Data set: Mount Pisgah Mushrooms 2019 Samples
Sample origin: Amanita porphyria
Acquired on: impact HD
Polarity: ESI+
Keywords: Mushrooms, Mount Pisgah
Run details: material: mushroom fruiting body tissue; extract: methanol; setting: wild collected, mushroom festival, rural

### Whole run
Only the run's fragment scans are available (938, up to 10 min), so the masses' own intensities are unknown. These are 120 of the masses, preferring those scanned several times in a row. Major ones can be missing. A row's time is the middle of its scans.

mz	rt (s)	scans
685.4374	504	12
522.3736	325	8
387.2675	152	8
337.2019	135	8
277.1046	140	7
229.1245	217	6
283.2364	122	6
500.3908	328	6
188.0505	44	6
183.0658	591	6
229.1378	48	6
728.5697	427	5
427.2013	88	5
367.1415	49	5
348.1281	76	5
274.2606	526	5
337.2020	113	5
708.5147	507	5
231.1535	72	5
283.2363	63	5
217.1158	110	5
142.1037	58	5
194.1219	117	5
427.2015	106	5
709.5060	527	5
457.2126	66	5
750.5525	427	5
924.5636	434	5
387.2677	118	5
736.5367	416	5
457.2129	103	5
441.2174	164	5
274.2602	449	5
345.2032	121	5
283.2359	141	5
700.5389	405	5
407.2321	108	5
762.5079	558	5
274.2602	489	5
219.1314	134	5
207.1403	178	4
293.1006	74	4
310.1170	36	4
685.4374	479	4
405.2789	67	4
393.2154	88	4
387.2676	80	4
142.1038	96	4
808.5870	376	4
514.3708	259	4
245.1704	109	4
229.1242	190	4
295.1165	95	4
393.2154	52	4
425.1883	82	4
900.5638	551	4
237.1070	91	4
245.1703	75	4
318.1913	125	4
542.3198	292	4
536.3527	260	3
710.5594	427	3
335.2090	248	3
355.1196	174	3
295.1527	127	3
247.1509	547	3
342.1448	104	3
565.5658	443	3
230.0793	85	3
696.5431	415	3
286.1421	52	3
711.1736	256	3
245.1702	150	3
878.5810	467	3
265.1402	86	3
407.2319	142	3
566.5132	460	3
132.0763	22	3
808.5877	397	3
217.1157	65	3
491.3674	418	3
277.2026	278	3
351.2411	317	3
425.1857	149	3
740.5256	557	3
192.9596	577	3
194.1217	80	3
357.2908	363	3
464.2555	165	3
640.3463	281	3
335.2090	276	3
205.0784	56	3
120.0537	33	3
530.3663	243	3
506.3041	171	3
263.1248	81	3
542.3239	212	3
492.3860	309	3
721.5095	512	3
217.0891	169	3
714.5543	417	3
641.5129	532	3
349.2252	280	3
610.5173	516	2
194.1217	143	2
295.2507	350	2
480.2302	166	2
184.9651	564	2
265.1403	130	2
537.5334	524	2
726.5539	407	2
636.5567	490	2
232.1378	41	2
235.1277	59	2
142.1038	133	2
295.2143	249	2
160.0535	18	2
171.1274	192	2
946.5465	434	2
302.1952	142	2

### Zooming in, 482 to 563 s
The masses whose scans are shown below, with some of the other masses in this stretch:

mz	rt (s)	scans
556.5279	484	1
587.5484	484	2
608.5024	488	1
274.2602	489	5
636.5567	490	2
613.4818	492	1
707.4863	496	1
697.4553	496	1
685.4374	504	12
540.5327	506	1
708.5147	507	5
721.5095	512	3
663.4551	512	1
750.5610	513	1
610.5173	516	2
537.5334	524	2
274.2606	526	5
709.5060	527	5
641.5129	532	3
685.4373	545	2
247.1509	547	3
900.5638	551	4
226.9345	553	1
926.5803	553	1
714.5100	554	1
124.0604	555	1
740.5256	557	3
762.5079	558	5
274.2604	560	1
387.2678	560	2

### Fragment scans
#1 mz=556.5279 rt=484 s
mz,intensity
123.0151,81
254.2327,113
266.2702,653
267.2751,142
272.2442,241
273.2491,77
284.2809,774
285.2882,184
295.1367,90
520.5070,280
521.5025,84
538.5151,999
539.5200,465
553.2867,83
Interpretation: Neutral losses: H2O to 538.5151, 2 H2O to 520.5070.

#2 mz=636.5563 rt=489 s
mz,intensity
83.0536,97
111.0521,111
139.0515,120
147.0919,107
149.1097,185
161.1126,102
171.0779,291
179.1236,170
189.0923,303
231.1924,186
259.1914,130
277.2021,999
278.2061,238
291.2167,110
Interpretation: Low-mass fragments fit 147.0919 C9H11N2+.

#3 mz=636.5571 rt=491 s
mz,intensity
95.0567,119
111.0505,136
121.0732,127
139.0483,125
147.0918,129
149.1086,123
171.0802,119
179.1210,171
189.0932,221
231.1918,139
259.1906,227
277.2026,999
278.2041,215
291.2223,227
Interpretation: Low-mass fragments fit 147.0918 C9H11N2+.

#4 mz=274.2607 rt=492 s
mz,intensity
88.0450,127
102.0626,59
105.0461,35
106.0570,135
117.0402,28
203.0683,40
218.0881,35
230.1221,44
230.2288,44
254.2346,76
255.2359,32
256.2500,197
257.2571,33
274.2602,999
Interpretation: Neutral losses: H2O to 256.2500.

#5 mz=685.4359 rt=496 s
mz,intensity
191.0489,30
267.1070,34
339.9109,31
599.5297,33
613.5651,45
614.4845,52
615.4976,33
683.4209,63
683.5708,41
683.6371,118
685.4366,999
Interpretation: Best ion formula, uncertain: C42H63NaO4P+. Another ion of the same compound would help confirm this.

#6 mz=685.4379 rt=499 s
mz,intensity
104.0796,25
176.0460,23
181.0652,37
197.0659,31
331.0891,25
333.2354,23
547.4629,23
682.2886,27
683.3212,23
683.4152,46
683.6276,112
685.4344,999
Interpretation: Best ion formula, uncertain: C42H63NaO4P+. Another ion of the same compound would help confirm this.

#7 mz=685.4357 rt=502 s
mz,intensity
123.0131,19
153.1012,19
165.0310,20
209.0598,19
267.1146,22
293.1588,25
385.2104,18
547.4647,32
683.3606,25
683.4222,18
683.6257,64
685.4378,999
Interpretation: Best ion formula, uncertain: C42H63NaO4P+. Another ion of the same compound would help confirm this.

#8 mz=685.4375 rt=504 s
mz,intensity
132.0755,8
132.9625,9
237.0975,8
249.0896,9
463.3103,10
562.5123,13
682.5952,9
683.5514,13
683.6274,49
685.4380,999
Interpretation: Best ion formula, uncertain: C42H63NaO4P+. Another ion of the same compound would help confirm this.

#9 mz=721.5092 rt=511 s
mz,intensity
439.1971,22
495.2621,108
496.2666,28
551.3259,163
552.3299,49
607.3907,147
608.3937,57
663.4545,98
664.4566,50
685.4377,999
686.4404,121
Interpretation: Best ion formula, uncertain: C44H70N2O4P+. Another ion of the same compound would help confirm this. Much of the strong signal is not assigned to this ion.

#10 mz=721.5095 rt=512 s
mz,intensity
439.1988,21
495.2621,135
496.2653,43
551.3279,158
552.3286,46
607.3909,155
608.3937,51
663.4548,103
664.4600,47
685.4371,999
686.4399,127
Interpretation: Best ion formula, uncertain: C44H70N2O4P+. Another ion of the same compound would help confirm this. Much of the strong signal is not assigned to this ion.

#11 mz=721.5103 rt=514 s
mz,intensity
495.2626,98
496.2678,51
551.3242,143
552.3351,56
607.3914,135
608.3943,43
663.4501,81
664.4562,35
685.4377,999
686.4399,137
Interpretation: Best ion formula, uncertain: C44H70N2O4P+. Another ion of the same compound would help confirm this. Much of the strong signal is not assigned to this ion.

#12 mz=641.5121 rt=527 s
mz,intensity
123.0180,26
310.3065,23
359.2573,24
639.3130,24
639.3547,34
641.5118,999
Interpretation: Best ion formula, uncertain: C39H70NaO5+. A better scan would help confirm this.

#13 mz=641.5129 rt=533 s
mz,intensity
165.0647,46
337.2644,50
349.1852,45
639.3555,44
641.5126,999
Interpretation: Best ion formula, uncertain: C39H70NaO5+. A better scan would help confirm this.

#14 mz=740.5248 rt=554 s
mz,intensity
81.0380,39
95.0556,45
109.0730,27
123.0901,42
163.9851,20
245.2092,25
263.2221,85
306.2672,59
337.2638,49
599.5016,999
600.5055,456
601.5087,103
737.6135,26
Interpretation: Level 3: PE 36:4 | C41H74NO8P | [M+H]+. Only the total of carbons and double bonds is known.
Annotated peaks: 263.2221 C14H31O4+; 599.5016 C39H67O4+ (C2H8NO4P lost)

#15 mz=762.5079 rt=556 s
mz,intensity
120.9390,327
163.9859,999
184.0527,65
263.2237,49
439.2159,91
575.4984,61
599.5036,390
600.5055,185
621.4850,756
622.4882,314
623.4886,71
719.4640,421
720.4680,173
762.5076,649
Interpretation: Elutes with scan 14, and the two masses fit one molecule, C41H74NO8P, as [M+H]+ there and [M+Na]+ here. Likely the lipid PE 36:4 (C41H74NO8P, [M+Na]+). Another ion of the same compound would help confirm this.
Annotated peaks: 575.4984 C35H68NaO4+ (C6H6NO4P lost); 621.4850 C39H66NaO4+ (C2H8NO4P lost); 719.4640 C39H69NaO8P+ (C2H5N lost); 762.5076 C41H74NNaO8P+ (precursor)

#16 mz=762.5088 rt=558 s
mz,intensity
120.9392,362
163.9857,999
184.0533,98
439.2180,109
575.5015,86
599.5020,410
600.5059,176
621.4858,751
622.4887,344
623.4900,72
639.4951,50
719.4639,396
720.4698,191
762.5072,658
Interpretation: Comes out with scan 14, and the two masses fit one molecule, C41H74NO8P, as [M+H]+ there and [M+Na]+ here. That would make the ion C41H74NNaO8P+.

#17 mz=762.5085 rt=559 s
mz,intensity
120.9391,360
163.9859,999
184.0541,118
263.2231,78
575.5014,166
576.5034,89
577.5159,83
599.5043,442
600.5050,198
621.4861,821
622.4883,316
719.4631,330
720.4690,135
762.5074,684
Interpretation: Elutes with scan 14, and the two masses fit one molecule, C41H74NO8P, as [M+H]+ there and [M+Na]+ here. Likely the lipid PE 36:4 (C41H74NO8P, [M+Na]+). Another ion of the same compound would help confirm this.
Annotated peaks: 263.2231 C14H31O4+; 719.4631 C39H69NaO8P+ (C2H5N lost); 762.5074 C41H74NNaO8P+ (precursor)

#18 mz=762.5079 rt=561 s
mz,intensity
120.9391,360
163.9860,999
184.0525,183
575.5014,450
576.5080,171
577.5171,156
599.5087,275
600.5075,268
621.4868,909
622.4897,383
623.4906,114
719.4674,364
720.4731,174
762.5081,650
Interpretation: Elutes with scan 14, and the two masses fit one molecule, C41H74NO8P, as [M+H]+ there and [M+Na]+ here. Likely the lipid PE 36:4 (C41H74NO8P, [M+Na]+). Another ion of the same compound would help confirm this.

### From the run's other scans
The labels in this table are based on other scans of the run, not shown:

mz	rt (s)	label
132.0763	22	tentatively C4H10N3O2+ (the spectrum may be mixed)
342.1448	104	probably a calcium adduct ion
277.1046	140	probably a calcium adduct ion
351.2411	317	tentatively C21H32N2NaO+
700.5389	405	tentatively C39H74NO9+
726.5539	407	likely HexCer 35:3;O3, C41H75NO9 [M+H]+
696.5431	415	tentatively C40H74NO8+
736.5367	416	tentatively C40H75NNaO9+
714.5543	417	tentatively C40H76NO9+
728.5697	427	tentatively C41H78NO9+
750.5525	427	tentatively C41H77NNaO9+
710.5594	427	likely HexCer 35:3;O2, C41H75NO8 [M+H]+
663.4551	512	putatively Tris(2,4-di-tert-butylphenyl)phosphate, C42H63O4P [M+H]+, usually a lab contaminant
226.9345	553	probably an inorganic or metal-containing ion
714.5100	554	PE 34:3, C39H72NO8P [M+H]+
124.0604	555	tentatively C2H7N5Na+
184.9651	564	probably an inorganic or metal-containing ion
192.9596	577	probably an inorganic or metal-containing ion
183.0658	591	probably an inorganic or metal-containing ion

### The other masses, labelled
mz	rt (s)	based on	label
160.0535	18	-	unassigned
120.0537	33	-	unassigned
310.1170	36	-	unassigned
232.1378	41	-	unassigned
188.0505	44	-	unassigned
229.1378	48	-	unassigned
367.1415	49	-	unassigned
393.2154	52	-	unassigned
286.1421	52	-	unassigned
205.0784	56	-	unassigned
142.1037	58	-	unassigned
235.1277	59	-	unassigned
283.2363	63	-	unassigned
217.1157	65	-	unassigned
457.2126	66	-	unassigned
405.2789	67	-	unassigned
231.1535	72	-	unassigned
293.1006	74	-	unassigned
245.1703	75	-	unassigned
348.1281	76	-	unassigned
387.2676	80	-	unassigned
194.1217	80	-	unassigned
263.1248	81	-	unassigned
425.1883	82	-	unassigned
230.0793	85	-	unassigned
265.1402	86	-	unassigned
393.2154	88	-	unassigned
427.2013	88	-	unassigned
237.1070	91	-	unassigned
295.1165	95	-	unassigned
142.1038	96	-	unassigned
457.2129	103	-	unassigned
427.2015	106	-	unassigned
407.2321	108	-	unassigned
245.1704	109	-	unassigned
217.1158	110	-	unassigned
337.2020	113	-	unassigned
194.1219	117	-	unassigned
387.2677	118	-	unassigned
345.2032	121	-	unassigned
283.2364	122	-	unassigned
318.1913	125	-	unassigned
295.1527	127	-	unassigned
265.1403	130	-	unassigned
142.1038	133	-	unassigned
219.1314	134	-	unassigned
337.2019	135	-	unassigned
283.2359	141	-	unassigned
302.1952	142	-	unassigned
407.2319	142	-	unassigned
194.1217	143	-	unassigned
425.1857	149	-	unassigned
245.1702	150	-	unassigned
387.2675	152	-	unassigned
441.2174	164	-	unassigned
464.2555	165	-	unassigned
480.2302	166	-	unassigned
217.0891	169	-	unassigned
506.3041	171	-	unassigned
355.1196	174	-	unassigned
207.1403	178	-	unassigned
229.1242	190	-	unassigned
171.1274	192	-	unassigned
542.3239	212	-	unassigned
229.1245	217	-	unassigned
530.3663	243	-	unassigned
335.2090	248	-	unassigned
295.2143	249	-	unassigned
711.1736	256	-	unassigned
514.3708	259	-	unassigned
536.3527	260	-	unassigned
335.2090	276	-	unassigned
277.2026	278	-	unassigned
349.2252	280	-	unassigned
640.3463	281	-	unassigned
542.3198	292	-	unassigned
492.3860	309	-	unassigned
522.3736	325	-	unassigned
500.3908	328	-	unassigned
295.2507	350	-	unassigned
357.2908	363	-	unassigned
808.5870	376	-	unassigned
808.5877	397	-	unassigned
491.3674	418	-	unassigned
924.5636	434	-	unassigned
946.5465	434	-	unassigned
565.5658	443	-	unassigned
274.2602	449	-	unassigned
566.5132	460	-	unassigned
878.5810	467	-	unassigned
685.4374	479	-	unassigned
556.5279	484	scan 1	unassigned
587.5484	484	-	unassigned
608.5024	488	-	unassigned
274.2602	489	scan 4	unassigned
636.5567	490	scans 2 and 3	unassigned
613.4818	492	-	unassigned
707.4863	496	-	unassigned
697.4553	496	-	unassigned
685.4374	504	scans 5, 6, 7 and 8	tentatively C42H63NaO4P+
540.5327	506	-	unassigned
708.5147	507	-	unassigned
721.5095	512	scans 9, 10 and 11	tentatively C44H70N2O4P+ (the spectrum may be mixed)
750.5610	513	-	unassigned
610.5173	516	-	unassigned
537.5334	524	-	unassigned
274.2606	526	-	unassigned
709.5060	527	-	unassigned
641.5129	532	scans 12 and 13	tentatively C39H70NaO5+
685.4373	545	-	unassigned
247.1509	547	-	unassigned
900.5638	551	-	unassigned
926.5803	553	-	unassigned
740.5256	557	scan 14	PE 36:4, C41H74NO8P [M+H]+
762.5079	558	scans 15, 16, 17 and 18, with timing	probably [M+Na]+ of the molecule that gives 740.5256 (PE 36:4)
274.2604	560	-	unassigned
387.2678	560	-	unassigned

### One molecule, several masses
- At 557 s, 2 masses probably come from one molecule, PE 36:4 (C41H74NO8P): 740.5256 [M+H]+ and 762.5079 [M+Na]+.